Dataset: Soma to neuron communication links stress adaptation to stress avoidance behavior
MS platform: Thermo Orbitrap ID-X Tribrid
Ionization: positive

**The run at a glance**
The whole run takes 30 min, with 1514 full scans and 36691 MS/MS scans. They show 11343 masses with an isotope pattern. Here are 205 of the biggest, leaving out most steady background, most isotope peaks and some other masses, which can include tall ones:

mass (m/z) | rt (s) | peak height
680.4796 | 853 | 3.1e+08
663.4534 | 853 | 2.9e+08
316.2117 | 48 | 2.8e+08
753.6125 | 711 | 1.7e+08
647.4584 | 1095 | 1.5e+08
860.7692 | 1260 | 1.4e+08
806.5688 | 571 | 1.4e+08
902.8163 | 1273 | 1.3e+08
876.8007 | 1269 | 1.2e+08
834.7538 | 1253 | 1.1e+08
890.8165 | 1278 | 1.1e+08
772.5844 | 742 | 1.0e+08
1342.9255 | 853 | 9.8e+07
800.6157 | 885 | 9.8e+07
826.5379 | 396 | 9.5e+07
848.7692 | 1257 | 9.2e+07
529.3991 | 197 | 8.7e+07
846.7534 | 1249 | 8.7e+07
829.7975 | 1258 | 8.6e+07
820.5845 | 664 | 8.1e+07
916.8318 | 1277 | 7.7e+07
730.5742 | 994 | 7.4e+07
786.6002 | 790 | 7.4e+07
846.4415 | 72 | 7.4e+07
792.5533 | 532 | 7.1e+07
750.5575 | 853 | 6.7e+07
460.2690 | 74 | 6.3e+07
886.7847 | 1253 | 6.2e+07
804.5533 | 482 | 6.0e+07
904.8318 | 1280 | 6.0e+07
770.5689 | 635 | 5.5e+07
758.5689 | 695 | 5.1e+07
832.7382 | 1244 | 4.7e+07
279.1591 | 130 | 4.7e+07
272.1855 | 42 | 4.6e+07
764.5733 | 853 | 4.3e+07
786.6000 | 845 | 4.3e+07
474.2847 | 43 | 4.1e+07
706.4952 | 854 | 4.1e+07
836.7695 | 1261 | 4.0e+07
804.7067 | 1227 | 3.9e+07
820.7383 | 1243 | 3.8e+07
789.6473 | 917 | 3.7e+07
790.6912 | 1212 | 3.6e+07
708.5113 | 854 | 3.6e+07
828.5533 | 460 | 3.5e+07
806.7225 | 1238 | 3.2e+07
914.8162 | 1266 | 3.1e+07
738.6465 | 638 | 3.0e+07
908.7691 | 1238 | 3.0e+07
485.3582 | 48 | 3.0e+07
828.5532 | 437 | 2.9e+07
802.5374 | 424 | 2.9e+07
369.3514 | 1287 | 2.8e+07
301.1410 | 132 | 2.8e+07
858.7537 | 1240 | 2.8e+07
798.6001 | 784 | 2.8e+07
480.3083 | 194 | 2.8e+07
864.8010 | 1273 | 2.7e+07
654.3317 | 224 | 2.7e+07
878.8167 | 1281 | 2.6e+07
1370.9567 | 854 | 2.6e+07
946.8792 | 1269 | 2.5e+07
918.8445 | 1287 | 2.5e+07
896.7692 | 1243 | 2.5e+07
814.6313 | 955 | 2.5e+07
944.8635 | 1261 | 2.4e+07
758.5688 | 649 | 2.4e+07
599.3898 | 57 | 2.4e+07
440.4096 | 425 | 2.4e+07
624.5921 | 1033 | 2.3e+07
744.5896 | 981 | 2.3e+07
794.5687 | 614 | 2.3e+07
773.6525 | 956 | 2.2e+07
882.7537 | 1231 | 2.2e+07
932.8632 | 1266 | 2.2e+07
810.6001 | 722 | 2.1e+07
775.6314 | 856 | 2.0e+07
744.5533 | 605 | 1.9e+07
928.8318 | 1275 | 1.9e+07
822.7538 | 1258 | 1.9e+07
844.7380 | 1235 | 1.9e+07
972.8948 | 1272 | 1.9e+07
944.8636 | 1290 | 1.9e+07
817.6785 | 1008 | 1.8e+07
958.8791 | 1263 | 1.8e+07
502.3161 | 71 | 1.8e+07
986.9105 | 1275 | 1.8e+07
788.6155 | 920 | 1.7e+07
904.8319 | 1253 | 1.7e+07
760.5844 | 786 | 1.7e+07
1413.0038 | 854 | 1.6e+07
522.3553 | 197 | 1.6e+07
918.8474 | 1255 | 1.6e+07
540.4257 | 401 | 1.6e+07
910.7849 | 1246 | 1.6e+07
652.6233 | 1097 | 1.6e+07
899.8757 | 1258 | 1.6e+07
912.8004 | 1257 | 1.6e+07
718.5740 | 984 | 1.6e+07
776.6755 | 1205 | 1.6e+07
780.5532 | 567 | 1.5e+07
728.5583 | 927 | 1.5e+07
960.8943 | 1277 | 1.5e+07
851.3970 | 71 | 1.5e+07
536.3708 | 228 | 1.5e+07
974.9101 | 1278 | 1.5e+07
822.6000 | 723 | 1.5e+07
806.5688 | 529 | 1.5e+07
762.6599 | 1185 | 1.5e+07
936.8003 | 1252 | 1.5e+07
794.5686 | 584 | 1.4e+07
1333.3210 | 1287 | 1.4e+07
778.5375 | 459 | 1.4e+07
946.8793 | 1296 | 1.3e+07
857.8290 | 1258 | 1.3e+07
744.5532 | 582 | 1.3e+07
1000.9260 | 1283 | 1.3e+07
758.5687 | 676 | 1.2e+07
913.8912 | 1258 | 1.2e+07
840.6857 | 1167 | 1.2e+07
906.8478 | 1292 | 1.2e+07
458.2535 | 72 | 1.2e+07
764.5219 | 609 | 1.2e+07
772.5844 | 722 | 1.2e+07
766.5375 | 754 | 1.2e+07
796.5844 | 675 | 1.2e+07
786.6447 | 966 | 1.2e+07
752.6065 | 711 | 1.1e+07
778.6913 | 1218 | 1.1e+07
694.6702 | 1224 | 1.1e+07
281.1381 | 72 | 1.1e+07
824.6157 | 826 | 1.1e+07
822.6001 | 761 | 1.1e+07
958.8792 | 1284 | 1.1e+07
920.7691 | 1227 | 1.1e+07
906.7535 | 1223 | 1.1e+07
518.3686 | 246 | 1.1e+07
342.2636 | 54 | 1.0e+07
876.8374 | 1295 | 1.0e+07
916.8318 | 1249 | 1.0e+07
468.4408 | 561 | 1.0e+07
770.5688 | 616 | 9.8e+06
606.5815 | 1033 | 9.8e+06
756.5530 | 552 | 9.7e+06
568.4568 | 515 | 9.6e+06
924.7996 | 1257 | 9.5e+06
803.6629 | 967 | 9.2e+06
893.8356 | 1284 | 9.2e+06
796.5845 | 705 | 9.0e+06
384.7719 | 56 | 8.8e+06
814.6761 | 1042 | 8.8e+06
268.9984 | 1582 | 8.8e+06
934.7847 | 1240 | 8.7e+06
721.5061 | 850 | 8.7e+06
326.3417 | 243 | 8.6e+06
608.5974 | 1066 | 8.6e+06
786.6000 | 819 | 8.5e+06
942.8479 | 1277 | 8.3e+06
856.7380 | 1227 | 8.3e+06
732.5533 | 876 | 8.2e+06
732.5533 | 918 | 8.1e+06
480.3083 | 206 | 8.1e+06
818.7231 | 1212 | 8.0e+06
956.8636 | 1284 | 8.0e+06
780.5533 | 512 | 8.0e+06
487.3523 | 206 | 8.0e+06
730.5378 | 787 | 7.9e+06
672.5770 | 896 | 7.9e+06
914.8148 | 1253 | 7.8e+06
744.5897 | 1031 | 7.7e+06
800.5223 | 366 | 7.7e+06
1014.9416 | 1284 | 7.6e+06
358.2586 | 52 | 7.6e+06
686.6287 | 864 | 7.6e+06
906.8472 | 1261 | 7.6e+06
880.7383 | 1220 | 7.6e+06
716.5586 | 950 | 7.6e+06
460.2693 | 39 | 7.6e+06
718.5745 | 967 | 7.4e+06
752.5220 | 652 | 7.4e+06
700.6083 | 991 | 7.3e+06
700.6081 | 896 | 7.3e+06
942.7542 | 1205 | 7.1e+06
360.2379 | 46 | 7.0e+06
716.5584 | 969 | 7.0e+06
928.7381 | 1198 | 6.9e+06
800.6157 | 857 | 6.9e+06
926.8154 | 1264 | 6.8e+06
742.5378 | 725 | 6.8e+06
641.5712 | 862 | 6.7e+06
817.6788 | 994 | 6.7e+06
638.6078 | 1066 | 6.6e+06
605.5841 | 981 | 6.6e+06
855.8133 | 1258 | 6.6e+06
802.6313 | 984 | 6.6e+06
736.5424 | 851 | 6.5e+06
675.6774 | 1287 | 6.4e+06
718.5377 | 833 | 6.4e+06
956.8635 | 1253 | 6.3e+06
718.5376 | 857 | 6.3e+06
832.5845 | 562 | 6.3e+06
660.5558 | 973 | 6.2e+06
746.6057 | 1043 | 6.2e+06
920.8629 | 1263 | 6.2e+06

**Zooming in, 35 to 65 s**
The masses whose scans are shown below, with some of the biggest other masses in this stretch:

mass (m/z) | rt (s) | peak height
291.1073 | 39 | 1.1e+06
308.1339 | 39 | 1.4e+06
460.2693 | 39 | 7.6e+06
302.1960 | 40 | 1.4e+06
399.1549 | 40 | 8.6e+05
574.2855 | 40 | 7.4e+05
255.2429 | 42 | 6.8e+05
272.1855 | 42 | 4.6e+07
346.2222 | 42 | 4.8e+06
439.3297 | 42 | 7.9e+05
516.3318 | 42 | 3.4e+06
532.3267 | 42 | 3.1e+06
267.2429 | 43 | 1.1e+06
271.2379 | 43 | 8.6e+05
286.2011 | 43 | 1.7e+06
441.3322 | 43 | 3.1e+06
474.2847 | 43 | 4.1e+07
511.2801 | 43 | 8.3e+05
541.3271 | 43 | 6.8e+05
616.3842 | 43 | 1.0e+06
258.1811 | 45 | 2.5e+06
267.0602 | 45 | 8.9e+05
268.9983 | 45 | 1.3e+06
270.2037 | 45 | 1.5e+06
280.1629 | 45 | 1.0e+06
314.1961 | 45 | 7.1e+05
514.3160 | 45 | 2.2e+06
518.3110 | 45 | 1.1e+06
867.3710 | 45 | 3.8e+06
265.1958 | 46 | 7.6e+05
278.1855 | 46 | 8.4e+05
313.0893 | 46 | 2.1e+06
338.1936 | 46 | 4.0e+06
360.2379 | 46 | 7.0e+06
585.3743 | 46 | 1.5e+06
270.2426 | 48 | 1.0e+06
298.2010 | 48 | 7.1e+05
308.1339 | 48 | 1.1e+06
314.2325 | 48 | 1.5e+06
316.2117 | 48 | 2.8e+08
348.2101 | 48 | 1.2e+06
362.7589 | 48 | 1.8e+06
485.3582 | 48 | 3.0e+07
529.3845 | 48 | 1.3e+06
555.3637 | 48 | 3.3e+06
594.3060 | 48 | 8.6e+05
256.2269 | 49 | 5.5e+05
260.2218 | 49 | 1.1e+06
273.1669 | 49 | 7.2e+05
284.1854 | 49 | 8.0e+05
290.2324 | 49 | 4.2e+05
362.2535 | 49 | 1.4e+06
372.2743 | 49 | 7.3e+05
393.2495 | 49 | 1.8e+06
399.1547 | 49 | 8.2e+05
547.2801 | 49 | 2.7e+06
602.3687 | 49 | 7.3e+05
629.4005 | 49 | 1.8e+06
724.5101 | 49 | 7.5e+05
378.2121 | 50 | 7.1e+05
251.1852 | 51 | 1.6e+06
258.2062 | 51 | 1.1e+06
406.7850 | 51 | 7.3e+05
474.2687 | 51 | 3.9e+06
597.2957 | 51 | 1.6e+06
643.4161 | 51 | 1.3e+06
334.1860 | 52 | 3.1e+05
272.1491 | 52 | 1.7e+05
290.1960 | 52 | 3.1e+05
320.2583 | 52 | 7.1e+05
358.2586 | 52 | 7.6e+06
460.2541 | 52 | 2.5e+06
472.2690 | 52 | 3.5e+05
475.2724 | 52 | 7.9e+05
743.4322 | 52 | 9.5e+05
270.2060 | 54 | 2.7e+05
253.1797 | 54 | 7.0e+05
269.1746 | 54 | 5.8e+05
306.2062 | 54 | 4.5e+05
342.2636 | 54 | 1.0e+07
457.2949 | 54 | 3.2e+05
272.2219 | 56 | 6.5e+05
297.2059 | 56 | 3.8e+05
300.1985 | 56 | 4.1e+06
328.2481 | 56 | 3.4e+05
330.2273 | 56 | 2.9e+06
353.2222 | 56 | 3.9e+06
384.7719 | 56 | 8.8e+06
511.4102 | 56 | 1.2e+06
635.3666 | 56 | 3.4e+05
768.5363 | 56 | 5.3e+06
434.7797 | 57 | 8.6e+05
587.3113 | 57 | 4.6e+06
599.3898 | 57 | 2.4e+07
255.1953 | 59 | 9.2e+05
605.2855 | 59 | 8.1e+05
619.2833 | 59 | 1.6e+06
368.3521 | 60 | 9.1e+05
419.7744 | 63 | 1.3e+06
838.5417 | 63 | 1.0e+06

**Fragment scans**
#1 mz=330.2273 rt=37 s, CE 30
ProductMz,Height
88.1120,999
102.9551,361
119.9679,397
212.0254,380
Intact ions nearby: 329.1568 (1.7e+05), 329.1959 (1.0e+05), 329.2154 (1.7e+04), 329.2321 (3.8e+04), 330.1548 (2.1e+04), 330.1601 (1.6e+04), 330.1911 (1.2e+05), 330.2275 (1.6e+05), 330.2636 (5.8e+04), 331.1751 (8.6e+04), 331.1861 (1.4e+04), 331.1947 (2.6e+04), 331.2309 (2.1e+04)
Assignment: Tentative composition C17H32NO5+. Much of the strong signal is not assigned to this ion. The spectrum may be mixed.

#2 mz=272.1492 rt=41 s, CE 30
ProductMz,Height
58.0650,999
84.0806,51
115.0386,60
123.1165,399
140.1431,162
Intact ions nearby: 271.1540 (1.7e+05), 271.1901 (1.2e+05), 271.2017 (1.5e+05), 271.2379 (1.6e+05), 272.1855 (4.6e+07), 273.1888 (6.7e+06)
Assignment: Ion formula C13H22NO5+; adduct and structure open. This scan alone may not settle the call. The spectrum may be mixed.
Fragment ions:
- 115.0386: C5H7O3+
- 123.1165: C9H15+

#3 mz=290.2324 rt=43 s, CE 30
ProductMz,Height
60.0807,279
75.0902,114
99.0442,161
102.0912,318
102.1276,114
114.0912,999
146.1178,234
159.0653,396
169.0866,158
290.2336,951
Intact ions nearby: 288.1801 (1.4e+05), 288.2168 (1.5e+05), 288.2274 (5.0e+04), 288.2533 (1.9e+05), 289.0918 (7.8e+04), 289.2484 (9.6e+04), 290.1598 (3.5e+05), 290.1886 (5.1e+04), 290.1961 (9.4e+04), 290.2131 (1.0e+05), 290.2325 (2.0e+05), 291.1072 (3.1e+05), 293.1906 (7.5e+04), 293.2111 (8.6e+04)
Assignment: Ion formula C15H32NO4+; adduct and structure open. This ion alone may not settle the call.
Fragment ions:
- 60.0807: C3H10N+
- 99.0442: C5H7O2+
- 102.0912: C5H12NO+
- 102.1276: C6H16N+
- 114.0912: C6H12NO+
- 146.1178: C7H16NO2+
- 159.0653: C7H11O4+
- 290.2336: C15H32NO4+ (precursor)

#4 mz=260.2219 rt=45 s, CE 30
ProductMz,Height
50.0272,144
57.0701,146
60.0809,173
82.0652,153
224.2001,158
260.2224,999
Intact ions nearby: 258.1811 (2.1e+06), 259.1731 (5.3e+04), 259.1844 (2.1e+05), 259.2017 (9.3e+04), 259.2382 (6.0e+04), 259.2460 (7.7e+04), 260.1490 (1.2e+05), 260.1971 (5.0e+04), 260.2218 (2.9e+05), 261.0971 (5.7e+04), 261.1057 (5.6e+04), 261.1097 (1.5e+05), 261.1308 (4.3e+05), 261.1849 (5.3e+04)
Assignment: Ion formula C14H30NO3+; adduct and structure open.
Fragment ions:
- 57.0701: C4H9+
- 60.0809: C3H10N+
- 82.0652: C5H8N+
- 224.2001: C14H26NO+ (2 H2O lost)
- 260.2224: C14H30NO3+ (precursor)

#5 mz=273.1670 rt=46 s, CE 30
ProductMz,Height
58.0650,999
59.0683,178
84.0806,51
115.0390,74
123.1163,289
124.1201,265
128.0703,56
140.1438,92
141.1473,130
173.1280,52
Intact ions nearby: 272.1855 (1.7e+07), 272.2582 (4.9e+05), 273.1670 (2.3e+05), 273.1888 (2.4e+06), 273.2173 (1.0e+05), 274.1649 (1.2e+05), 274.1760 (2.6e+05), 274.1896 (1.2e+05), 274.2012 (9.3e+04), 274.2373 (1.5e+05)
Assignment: Tentative composition C12H26NaO5+. This ion alone may not settle the call. The spectrum may be mixed.

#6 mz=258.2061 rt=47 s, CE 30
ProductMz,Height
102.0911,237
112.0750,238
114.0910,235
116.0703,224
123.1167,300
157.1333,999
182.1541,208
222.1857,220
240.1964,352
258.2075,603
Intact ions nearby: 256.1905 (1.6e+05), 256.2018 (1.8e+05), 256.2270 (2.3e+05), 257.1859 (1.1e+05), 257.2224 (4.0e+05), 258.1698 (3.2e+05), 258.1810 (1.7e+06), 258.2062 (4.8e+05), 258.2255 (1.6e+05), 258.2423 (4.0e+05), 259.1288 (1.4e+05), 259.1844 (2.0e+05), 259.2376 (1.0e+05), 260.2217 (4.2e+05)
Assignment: Ion formula C14H28NO3+; adduct and structure open. The spectrum may be mixed.
Fragment ions:
- 102.0911: C5H12NO+
- 112.0750: C6H10NO+
- 114.0910: C6H12NO+
- 116.0703: C5H10NO2+
- 123.1167: C9H15+
- 182.1541: C11H20NO+ (C3H8O2 lost)
- 222.1857: C14H24NO+ (2 H2O lost)
- 258.2075: C14H28NO3+ (precursor)

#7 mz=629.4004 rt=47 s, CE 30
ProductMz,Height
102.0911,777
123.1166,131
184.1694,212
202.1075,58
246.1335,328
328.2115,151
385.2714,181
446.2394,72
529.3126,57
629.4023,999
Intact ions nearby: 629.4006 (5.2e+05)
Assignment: Tentative composition C32H57N2O10+.
Fragment ions:
- 102.0911: C5H12NO+
- 123.1166: C9H15+
- 184.1694: C11H22NO+
- 202.1075: C9H16NO4+
- 246.1335: C11H20NO5+
- 328.2115: C17H30NO5+
- 529.3126: C26H45N2O9+
- 629.4023: C32H57N2O10+ (precursor)
Chance of each structure for C32H56N2O10 [M+H]+:
- CC1(C)CC(OC(=O)CCC(=O)OCCOC(=O)CCC(=O)OC2CC(C)(C)N(CCO)C(C)(C)C2)CC(C)(C)N1CCO (in silico) (0.14)
- something else (0.86)

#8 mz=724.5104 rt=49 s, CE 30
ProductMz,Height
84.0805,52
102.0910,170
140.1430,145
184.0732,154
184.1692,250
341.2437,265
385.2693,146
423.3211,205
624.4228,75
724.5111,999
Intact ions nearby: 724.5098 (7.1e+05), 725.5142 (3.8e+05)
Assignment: By mass alone: 140.1430 C9H18N+, 102.0910 C5H12NO+, 84.0805 C5H10N+. Commonly read as 84.0805 (lysine or pipecolate immonium), though other structures fit. Formula candidates: C39H70N3O9+, score 0.14. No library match.

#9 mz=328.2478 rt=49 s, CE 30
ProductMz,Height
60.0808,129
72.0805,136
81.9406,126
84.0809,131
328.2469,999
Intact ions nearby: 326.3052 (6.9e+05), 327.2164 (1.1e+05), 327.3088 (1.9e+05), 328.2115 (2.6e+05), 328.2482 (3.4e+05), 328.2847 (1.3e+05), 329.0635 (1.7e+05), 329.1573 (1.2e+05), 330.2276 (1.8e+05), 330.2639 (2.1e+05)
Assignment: Ion formula C18H34NO4+; adduct and structure open. This scan alone may not settle the call. The spectrum may be mixed.
Fragment ions:
- 60.0808: C3H10N+
- 72.0805: C4H10N+
- 84.0809: C5H10N+
- 328.2469: C18H34NO4+ (precursor)

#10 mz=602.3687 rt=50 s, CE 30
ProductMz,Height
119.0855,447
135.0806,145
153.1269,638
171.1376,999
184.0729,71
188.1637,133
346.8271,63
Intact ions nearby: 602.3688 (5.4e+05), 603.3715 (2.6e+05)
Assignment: Formula candidates: C34H52NO8+, score 0.84. Top candidate: [M+H]+ of C34H51NO8. Under C34H52NO8+: fragments: 188.1637 C10H22NO2+, 171.1376 C10H19O2+, 153.1269 C10H17O+, 135.0806 C9H11O+, 119.0855 C9H11+. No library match.

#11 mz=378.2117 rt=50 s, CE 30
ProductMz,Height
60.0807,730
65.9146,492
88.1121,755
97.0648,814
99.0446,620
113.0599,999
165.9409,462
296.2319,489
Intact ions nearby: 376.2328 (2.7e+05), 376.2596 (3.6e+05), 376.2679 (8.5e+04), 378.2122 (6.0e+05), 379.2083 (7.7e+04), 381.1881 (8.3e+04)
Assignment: Ion formula C17H32NO8+; adduct and structure open. This scan alone may not settle the call.
Fragment ions:
- 97.0648: C6H9O+
- 99.0446: C5H7O2+
- 113.0599: C6H9O2+

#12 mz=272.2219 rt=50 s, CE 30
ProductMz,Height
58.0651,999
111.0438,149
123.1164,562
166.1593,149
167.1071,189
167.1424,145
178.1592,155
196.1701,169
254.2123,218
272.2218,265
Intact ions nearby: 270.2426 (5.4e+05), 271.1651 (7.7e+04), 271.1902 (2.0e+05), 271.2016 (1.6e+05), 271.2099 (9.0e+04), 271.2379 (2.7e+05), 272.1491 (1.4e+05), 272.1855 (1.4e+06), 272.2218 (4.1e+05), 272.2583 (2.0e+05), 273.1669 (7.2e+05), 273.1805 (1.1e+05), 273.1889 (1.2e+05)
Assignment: Ion formula C15H30NO3+; adduct and structure open.
Fragment ions:
- 58.0651: C3H8N+
- 111.0438: C6H7O2+
- 123.1164: C9H15+
- 166.1593: C11H20N+
- 167.1424: C11H19O+
- 178.1592: C12H20N+
- 196.1701: C12H22NO+ (C3H8O2 lost)
- 272.2218: C15H30NO3+ (precursor)

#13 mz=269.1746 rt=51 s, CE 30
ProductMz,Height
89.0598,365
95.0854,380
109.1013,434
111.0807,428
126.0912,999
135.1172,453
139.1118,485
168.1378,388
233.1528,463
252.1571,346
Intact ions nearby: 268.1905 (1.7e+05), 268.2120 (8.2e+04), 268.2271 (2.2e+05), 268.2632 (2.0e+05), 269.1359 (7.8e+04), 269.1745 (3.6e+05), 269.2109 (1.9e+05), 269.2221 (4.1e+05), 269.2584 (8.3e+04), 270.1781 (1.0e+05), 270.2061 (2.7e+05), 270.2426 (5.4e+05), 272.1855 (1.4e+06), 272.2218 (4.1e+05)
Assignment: Ion formula C15H25O4+; adduct and structure open. This scan alone may not settle the call. The spectrum may be mixed.
Fragment ions:
- 95.0854: C7H11+
- 109.1013: C8H13+
- 111.0807: C7H11O+
- 135.1172: C10H15+
- 139.1118: C9H15O+
- 233.1528: C15H21O2+ (2 H2O lost)

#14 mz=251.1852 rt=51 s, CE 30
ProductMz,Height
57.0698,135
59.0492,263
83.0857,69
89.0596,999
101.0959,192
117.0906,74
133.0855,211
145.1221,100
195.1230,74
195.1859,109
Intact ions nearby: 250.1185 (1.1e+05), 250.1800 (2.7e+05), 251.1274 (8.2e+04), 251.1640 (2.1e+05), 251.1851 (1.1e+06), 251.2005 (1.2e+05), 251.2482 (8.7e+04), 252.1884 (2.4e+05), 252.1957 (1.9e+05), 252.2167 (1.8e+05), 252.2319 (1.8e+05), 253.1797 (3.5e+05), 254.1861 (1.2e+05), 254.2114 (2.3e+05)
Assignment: Level 3: C12H26O5 | [M+H]+ | Tetraethyleneglycol monobutyl ether or isomer | CCCCOCCOCCOCCOCCO.
Fragment ions:
- 57.0698: C4H9+
- 59.0492: C3H7O+
- 83.0857: C6H11+
- 89.0596: C4H9O2+
- 101.0959: C6H13O+
- 117.0906: C6H13O2+
- 133.0855: C6H13O3+
- 145.1221: C8H17O2+
- 195.1230: C8H19O5+ (C4H8 lost)

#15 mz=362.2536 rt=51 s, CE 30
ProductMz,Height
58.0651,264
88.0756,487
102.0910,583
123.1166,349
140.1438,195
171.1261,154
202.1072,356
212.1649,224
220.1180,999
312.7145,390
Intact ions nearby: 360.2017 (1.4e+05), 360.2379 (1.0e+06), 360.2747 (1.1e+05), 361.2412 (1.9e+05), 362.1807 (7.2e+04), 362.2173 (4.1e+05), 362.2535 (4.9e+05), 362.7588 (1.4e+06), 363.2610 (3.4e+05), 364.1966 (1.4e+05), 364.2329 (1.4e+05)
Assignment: Tentative composition C18H36NO6+. The spectrum may be mixed.
Fragment ions:
- 58.0651: C3H8N+
- 88.0756: C4H10NO+
- 102.0910: C5H12NO+
- 123.1166: C9H15+
- 140.1438: C9H18N+
- 202.1072: C9H16NO4+
- 212.1649: C12H22NO2+
- 220.1180: C9H18NO5+

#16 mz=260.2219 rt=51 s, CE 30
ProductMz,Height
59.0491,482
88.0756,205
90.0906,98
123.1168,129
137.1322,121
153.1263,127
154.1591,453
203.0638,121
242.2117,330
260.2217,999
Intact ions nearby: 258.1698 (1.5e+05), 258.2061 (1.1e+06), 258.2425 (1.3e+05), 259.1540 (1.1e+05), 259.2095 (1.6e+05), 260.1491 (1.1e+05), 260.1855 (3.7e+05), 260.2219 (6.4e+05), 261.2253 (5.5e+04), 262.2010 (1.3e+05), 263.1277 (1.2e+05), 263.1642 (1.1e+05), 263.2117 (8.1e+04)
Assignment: Likely formula C14H29NO3 ([M+H]+, ion C14H30NO3+).
Fragment ions:
- 59.0491: C3H7O+
- 88.0756: C4H10NO+
- 90.0906: C4H12NO+
- 123.1168: C9H15+
- 137.1322: C10H17+
- 154.1591: C10H20N+
- 242.2117: C14H28NO2+ (H2O lost)
- 260.2217: C14H30NO3+ (precursor)

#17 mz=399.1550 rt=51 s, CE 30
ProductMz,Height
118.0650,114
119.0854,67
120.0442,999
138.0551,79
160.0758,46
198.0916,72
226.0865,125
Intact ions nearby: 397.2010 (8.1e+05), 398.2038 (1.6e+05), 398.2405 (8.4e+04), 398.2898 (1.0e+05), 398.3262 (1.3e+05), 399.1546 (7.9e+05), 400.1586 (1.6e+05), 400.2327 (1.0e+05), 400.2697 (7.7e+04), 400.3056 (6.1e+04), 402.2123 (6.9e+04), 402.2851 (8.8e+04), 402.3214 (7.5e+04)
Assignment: [M+H]+ of C21H22N2O6; best candidate, uncertain: Nc1ccccc1C(=O)OCC1OC(n2ccc3ccccc32)C(O)C(O)C1O.
Fragment ions:
- 118.0650: C8H8N+
- 119.0854: C9H11+
- 120.0442: C7H6NO+
- 138.0551: C7H8NO2+
- 160.0758: C10H10NO+
- 198.0916: C13H12NO+
- 226.0865: C14H12NO2+
Chance of each structure for C21H22N2O6 [M+H]+:
- Nc1ccccc1C(=O)OCC1OC(n2ccc3ccccc32)C(O)C(O)C1O (0.66)
- something else (0.34)

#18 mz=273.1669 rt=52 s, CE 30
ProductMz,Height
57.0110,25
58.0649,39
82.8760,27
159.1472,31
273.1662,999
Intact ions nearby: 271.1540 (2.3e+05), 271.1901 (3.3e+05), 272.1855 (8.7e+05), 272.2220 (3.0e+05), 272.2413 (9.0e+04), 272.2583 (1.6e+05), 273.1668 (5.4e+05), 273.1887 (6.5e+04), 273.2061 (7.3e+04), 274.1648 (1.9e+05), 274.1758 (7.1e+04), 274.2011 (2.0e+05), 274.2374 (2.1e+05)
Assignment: Elutes with scan 14, and together they fit one molecule, C12H26O5, as [M+H]+ there and [M+Na]+ here. The ion is then C12H26NaO5+.

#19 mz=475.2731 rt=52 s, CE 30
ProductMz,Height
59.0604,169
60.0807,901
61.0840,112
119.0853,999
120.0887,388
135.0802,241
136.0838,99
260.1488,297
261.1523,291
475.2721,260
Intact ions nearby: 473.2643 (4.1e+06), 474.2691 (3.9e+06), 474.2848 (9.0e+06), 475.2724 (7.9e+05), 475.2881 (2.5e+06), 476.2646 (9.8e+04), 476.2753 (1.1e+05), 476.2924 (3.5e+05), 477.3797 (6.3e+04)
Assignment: By mass alone: 135.0802 C9H11O+, 119.0853 C9H11+, 60.0807 C3H10N+, 59.0604 C2H7N2+. Formula: undetermined. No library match. The spectrum may be mixed.

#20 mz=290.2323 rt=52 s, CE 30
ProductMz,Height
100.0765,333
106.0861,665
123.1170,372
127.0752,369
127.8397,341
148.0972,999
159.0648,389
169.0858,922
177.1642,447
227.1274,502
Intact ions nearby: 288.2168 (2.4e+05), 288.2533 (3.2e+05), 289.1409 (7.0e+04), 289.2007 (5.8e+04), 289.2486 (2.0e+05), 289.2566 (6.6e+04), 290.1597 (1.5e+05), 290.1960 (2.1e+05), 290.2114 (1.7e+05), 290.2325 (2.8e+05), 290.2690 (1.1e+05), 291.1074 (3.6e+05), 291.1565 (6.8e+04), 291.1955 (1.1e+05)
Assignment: Ion formula C15H32NO4+; adduct and structure open. This ion alone may not settle the call.
Fragment ions:
- 106.0861: C4H12NO2+
- 123.1170: C9H15+
- 127.0752: C7H11O2+
- 148.0972: C6H14NO3+
- 159.0648: C7H11O4+
- 177.1642: C13H21+

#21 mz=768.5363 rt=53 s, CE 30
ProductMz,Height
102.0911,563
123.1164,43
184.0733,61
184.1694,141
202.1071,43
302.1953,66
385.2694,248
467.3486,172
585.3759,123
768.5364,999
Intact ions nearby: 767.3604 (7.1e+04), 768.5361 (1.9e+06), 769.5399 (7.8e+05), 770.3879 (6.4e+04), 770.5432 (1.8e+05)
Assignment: By mass alone: 123.1164 C9H15+, 102.0911 C5H12NO+. Formula: undetermined. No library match.

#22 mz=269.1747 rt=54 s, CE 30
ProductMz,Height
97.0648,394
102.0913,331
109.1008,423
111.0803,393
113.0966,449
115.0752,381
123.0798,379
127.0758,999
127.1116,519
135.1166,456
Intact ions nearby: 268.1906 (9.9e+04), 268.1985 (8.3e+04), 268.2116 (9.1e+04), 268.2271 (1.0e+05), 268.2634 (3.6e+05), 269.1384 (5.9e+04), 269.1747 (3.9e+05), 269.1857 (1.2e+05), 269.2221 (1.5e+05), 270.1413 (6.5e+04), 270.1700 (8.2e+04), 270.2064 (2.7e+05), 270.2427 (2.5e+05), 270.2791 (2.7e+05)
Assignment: Tentative composition C15H25O4+.
Fragment ions:
- 97.0648: C6H9O+
- 109.1008: C8H13+
- 111.0803: C7H11O+
- 113.0966: C7H13O+
- 115.0752: C6H11O2+
- 123.0798: C8H11O+
- 127.0758: C7H11O2+
- 127.1116: C8H15O+
- 135.1166: C10H15+

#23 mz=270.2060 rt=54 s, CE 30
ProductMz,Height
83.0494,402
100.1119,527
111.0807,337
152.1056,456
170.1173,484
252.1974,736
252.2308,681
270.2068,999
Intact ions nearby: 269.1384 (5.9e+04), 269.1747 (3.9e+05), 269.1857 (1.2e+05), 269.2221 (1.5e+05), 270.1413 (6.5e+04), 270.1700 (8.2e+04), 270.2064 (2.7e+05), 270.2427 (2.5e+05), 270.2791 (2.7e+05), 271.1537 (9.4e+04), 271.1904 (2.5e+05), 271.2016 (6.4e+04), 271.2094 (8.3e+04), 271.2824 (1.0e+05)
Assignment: Ion formula C15H28NO3+; adduct and structure open. This ion alone may not settle the call. The spectrum may be mixed.

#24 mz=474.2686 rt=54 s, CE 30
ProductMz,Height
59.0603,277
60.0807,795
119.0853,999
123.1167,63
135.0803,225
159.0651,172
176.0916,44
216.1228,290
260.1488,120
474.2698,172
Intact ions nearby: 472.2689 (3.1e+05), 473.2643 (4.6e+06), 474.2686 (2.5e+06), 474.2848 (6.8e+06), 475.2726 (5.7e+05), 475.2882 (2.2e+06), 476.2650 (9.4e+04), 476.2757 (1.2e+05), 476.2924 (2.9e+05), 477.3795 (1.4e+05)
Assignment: By mass alone: 159.0651 C7H11O4+, 135.0803 C9H11O+, 123.1167 C9H15+, 119.0853 C9H11+, 60.0807 C3H10N+, 59.0603 C2H7N2+. Formula candidates: C23H40NO9+, score 0.21; C22H37N5NaO5+, score 0.09. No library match. The spectrum may be mixed.

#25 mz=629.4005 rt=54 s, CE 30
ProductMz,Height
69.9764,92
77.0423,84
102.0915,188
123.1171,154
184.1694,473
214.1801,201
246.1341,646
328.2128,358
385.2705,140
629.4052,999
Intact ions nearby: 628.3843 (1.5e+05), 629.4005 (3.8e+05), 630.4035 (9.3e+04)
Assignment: By mass alone: 123.1171 C9H15+, 102.0915 C5H12NO+. Formula: undetermined. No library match.

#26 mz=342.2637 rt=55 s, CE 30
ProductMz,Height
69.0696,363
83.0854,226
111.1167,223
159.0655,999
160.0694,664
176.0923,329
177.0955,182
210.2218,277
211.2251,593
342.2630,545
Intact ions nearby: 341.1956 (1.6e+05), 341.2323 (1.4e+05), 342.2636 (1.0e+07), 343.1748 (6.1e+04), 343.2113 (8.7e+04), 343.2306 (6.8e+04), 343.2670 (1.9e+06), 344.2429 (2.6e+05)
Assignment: Ion formula C19H36NO4+; adduct and structure open.
Fragment ions:
- 69.0696: C5H9+
- 83.0854: C6H11+
- 111.1167: C8H15+
- 159.0655: C7H11O4+
- 176.0923: C7H14NO4+
- 210.2218: C14H28N+
- 342.2630: C19H36NO4+ (precursor)

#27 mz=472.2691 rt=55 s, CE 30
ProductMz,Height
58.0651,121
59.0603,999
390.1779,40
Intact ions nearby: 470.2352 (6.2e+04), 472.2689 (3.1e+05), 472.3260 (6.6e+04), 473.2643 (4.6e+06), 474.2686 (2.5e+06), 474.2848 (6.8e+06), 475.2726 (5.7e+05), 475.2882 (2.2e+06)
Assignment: By mass alone: 59.0603 C2H7N2+, 58.0651 C3H8N+. Formula: undetermined. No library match.

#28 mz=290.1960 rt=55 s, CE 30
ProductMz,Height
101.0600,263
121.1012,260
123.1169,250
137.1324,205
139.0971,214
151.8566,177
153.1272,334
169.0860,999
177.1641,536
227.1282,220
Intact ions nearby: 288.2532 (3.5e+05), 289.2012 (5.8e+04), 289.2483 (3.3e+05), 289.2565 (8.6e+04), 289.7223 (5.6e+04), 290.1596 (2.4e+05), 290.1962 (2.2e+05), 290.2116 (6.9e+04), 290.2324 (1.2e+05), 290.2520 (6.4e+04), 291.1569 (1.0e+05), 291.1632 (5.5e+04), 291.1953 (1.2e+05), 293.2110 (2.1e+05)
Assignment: Likely formula C14H24O5 ([M+NH4]+, ion C14H28NO5+). This scan alone may not settle the call. The spectrum may be mixed.
Fragment ions:
- 101.0600: C5H9O2+
- 121.1012: C9H13+
- 123.1169: C9H15+
- 137.1324: C10H17+
- 153.1272: C10H17O+
- 177.1641: C13H21+
- 227.1282: C12H19O4+

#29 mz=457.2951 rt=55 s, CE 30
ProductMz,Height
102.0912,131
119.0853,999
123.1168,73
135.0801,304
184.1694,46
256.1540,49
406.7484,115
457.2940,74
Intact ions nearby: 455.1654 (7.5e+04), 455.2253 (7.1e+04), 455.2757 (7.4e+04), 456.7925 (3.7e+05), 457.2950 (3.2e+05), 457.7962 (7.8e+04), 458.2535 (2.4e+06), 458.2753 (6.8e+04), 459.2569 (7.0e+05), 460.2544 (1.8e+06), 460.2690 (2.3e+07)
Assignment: By mass alone: 135.0801 C9H11O+, 123.1168 C9H15+, 119.0853 C9H11+, 102.0912 C5H12NO+. Formula: undetermined. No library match. The spectrum may be mixed.

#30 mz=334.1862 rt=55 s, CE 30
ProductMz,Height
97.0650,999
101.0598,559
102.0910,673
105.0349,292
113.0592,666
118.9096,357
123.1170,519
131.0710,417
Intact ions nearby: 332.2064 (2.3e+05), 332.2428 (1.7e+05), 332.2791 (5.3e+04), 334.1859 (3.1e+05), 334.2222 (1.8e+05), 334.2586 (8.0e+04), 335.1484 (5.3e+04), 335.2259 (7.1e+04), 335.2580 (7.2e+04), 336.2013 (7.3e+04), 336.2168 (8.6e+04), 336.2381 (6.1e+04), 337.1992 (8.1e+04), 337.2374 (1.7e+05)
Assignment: Ion formula C15H28NO7+; adduct and structure open. This scan alone may not settle the call.
Fragment ions:
- 97.0650: C6H9O+
- 101.0598: C5H9O2+
- 113.0592: C6H9O2+
- 123.1170: C9H15+
- 131.0710: C6H11O3+

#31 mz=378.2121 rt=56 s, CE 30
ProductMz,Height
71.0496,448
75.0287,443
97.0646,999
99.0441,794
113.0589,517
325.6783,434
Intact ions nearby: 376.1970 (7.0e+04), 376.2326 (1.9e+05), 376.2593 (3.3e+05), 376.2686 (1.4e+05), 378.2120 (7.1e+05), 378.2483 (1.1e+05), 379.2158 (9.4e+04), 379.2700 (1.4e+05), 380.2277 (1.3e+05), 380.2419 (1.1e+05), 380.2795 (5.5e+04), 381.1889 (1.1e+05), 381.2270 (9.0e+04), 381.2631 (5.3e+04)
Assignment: Likely formula C17H28O8 ([M+NH4]+, ion C17H32NO8+). This scan alone may not settle the call.
Fragment ions:
- 71.0496: C4H7O+
- 97.0646: C6H9O+
- 99.0441: C5H7O2+
- 113.0589: C6H9O2+
Chance of each structure for C17H28O8 [M+NH4]+:
- C(OCC(COCC1CO1)(COCC1CO1)COCC1CO1)C1CO1 (0.34)
- CCC(=O)OCC(COC(=O)CC)(COC(=O)CC)COC(=O)CC (0.05)
- something else (0.61)

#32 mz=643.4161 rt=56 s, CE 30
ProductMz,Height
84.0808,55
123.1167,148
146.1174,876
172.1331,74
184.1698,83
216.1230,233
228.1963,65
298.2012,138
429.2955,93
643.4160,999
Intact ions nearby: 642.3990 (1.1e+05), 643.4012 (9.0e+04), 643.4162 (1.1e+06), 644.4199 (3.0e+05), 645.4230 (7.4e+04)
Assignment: Tentative composition C33H59N2O10+.
Fragment ions:
- 84.0808: C5H10N+
- 123.1167: C9H15+
- 146.1174: C7H16NO2+
- 172.1331: C9H18NO2+
- 184.1698: C11H22NO+
- 216.1230: C10H18NO4+
- 228.1963: C13H26NO2+
- 298.2012: C16H28NO4+
- 429.2955: C22H41N2O6+
- 643.4160: C33H59N2O10+ (precursor)

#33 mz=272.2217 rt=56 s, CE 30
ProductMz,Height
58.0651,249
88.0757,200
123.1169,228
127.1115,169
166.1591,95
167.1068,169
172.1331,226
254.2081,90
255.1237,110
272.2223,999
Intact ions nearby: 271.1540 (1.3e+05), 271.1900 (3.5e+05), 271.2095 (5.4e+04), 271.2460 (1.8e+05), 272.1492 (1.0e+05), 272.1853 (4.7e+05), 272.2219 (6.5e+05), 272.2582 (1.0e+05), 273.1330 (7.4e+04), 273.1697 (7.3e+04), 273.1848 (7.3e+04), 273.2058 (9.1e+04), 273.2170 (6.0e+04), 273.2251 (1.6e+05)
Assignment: Ion formula C15H30NO3+; adduct and structure open.
Fragment ions:
- 123.1169: C9H15+
- 127.1115: C8H15O+
- 166.1591: C11H20N+
- 172.1331: C9H18NO2+
- 272.2223: C15H30NO3+ (precursor)

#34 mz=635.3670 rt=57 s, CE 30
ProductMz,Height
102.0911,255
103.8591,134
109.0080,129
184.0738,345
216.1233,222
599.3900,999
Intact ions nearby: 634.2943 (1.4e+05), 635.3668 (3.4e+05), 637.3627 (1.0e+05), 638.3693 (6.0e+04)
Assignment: Precursor loses HCl to 599.3900. By mass alone: 102.0911 C5H12NO+. Formula: undetermined. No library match.

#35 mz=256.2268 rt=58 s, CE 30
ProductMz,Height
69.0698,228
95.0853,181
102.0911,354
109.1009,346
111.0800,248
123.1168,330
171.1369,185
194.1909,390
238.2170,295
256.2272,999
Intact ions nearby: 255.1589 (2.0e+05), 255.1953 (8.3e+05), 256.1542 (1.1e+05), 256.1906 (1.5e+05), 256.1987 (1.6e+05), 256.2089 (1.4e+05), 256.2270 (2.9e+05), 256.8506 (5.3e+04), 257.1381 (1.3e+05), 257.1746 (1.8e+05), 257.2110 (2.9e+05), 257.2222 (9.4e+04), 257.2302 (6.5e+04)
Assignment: Ion formula C15H30NO2+; adduct and structure open.
Fragment ions:
- 69.0698: C5H9+
- 95.0853: C7H11+
- 109.1009: C8H13+
- 111.0800: C7H11O+
- 123.1168: C9H15+
- 171.1369: C10H19O2+ (C5H11N lost)
- 194.1909: C13H24N+ (C2H6O2 lost)
- 238.2170: C15H28NO+ (H2O lost)
- 256.2272: C15H30NO2+ (precursor)

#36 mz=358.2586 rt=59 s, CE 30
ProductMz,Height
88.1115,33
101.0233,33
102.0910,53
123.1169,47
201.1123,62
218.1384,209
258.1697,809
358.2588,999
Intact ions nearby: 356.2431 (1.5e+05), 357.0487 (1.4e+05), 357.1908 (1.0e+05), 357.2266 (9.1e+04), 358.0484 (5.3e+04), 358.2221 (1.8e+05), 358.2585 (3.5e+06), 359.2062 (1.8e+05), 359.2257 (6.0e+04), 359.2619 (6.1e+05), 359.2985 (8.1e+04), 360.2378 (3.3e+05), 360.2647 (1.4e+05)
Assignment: Ion formula C19H36NO5+; adduct and structure open.
Fragment ions:
- 88.1115: C5H14N+
- 101.0233: C4H5O3+
- 102.0910: C5H12NO+
- 123.1169: C9H15+
- 201.1123: C10H17O4+
- 218.1384: C10H20NO4+
- 258.1697: C13H24NO4+
- 358.2588: C19H36NO5+ (precursor)

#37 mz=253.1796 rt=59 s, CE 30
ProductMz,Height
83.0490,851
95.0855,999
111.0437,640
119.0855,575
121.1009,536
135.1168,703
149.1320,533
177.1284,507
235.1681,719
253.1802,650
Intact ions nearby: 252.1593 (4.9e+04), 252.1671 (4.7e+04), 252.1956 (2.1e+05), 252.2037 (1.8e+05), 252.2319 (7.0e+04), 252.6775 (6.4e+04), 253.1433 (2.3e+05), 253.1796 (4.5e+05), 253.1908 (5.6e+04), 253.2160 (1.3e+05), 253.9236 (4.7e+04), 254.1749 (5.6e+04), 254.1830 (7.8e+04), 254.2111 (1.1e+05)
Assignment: Ion formula C15H25O3+; adduct and structure open.
Fragment ions:
- 83.0490: C5H7O+
- 95.0855: C7H11+
- 111.0437: C6H7O2+
- 119.0855: C9H11+
- 121.1009: C9H13+
- 135.1168: C10H15+
- 149.1320: C11H17+
- 235.1681: C15H23O2+ (H2O lost)
- 253.1802: C15H25O3+ (precursor)

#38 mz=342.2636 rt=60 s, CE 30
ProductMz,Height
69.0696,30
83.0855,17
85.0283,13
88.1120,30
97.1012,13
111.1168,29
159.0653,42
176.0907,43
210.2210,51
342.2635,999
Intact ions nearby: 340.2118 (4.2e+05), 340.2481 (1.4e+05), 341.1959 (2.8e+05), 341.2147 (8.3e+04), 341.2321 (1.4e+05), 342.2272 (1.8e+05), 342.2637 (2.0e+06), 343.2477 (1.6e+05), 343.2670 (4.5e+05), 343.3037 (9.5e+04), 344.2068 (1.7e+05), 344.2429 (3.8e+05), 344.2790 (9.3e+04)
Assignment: Ion formula C19H36NO4+; adduct and structure open.
Fragment ions:
- 69.0696: C5H9+
- 83.0855: C6H11+
- 85.0283: C4H5O2+
- 88.1120: C5H14N+
- 97.1012: C7H13+
- 111.1168: C8H15+
- 159.0653: C7H11O4+
- 176.0907: C7H14NO4+
- 210.2210: C14H28N+
- 342.2635: C19H36NO4+ (precursor)

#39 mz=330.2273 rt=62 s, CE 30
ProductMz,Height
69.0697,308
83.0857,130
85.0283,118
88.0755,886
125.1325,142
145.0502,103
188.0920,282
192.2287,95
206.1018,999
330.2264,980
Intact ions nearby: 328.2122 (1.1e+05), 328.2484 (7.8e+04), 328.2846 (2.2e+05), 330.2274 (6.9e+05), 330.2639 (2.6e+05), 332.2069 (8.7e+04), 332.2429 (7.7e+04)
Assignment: Ion formula C17H32NO5+; adduct and structure open.
Fragment ions:
- 69.0697: C5H9+
- 83.0857: C6H11+
- 85.0283: C4H5O2+
- 88.0755: C4H10NO+
- 125.1325: C9H17+
- 145.0502: C6H9O4+
- 188.0920: C8H14NO4+
- 206.1018: C8H16NO5+
- 330.2264: C17H32NO5+ (precursor)

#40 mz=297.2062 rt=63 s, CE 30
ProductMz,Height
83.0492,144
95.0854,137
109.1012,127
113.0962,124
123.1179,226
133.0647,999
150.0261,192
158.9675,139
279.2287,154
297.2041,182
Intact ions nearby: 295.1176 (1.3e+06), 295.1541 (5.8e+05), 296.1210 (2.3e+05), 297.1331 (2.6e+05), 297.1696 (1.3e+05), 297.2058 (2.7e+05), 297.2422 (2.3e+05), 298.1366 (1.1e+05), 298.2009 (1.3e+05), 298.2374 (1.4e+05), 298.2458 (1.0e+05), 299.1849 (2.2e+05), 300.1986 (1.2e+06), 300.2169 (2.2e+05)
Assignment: Tentative composition C17H29O4+. This scan alone may not settle the call. The spectrum may be mixed.
Fragment ions:
- 83.0492: C5H7O+
- 95.0854: C7H11+
- 109.1012: C8H13+
- 113.0962: C7H13O+
- 133.0647: C9H9O+
- 297.2041: C17H29O4+ (precursor)
Chance of each structure for C17H28O4 [M+H]+:
- 10-Deoxymethynolide, CCC1OC(=O)C(C)C(O)C(C)CC(C)C(=O)C=CC1C (0.22)
- CC1CCC2C(C)C(C)OC3COC4(C)CCC1C32OO4 (0.07)
- CCCC1C(=O)C(C(=O)OC)C(C(C)C)C(C(C)C)C1=O (0.03)
- something else (0.68)

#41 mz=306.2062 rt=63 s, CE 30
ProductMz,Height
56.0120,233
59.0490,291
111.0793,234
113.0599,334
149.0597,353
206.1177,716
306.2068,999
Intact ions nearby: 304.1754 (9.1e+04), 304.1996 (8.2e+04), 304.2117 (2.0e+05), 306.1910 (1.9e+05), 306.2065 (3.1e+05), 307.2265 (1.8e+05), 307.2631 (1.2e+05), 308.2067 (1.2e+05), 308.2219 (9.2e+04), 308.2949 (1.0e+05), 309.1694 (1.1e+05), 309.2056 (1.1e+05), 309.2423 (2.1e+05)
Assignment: Ion formula C18H28NO3+; adduct and structure open.
Fragment ions:
- 56.0120: C2H2NO+
- 59.0490: C3H7O+
- 111.0793: C7H11O+
- 113.0599: C6H9O2+
- 149.0597: C9H9O2+
- 206.1177: C12H16NO2+
- 306.2068: C18H28NO3+ (precursor)

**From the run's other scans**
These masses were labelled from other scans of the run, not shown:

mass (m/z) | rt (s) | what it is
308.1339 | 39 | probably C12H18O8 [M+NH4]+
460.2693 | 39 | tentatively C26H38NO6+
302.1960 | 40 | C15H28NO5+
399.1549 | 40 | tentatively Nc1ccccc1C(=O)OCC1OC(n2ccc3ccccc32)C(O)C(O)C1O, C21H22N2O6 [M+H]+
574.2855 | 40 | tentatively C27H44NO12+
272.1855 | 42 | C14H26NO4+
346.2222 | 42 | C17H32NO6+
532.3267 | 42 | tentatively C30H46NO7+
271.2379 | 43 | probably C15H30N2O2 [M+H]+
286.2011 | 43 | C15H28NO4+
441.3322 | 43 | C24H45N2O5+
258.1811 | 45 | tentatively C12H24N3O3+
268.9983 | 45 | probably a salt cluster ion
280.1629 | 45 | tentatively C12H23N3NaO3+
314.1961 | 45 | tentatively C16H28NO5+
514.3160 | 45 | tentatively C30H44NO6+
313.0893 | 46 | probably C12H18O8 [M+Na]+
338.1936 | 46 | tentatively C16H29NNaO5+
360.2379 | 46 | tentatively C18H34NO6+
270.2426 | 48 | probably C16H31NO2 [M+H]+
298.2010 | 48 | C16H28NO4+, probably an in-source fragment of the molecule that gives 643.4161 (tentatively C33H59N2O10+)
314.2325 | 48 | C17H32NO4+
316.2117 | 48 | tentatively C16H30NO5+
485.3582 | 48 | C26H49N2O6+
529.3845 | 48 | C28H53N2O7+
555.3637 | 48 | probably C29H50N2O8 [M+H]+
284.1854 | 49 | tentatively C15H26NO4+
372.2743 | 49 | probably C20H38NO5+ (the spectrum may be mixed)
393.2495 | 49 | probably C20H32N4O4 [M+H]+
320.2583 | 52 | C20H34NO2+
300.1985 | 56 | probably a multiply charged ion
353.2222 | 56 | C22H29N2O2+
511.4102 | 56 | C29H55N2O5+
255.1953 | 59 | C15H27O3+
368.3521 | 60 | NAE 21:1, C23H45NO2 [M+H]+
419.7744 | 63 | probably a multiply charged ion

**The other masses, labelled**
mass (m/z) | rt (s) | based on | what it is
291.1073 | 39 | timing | probably [M+H]+ of the molecule that gives 308.1339 (C12H18O8)
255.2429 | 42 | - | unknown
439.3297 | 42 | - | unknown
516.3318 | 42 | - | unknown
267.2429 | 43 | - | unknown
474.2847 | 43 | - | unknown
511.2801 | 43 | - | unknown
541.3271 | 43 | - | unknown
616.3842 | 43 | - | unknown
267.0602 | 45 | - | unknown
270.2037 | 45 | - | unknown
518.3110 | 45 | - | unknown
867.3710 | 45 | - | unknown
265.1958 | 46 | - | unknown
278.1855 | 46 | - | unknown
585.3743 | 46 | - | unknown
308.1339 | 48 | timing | probably [M+NH4]+ of the molecule that gives 313.0893 (C12H18O8)
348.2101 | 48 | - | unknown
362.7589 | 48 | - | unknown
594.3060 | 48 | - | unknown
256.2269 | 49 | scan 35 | C15H30NO2+
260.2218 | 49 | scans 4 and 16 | probably C14H29NO3 [M+H]+
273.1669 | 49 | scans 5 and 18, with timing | probably [M+Na]+ of the molecule that gives 251.1852 (tentatively Tetraethyleneglycol monobutyl ether or an isomer), usually a lab contaminant
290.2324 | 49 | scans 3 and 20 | probably C15H32NO4+
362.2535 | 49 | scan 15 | tentatively C18H36NO6+ (the spectrum may be mixed)
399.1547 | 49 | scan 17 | tentatively Nc1ccccc1C(=O)OCC1OC(n2ccc3ccccc32)C(O)C(O)C1O, C21H22N2O6 [M+H]+
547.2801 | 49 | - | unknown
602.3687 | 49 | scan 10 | unknown
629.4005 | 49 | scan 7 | tentatively C32H57N2O10+
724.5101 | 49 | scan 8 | unknown
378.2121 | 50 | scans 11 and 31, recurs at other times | probably C17H28O8 [M+NH4]+ (perhaps background, or a peak's tail)
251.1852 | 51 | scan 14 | tentatively Tetraethyleneglycol monobutyl ether or an isomer, C12H26O5 [M+H]+, usually a lab contaminant
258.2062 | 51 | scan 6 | C14H28NO3+ (the spectrum may be mixed)
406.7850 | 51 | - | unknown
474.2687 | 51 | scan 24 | unknown
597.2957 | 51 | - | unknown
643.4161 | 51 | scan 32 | tentatively C33H59N2O10+
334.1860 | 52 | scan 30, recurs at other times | probably C15H28NO7+ (perhaps background, or a peak's tail)
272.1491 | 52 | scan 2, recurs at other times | probably C13H22NO5+ (the spectrum may be mixed) (perhaps background, or a peak's tail)
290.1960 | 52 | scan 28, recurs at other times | probably C14H24O5 [M+NH4]+ (the spectrum may be mixed) (perhaps background, or a peak's tail)
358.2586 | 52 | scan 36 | C19H36NO5+
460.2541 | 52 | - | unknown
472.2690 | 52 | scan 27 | unknown
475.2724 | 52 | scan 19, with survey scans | probably an isotope peak of 474.2687
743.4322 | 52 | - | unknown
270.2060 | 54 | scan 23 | probably C15H28NO3+ (the spectrum may be mixed)
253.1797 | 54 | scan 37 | C15H25O3+
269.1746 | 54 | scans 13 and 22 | probably C15H25O4+ (the spectrum may be mixed)
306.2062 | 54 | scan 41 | C18H28NO3+
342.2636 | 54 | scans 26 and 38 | C19H36NO4+
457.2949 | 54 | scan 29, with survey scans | probably an isotope peak of 456.7928
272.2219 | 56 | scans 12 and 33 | C15H30NO3+
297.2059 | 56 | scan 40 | tentatively C17H29O4+ (the spectrum may be mixed)
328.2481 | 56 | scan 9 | probably C18H34NO4+ (the spectrum may be mixed)
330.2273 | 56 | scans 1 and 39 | tentatively C17H32NO5+ (the spectrum may be mixed)
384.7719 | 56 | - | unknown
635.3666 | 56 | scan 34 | unknown
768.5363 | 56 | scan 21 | unknown
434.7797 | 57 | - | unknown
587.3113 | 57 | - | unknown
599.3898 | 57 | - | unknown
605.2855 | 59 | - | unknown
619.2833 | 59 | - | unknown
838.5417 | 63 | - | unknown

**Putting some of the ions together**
- At 39 s, 2 masses probably come from one molecule, C12H18O8: 308.1339 [M+NH4]+ and 291.1073 [M+H]+.
- At 46 s, 2 masses probably come from one molecule, C12H18O8: 313.0893 [M+Na]+ and 308.1339 [M+NH4]+.
- At 51 s, 2 masses probably come from one molecule, tentatively Tetraethyleneglycol monobutyl ether or an isomer (C12H26O5), usually a lab contaminant: 251.1852 [M+H]+ and 273.1669 [M+Na]+.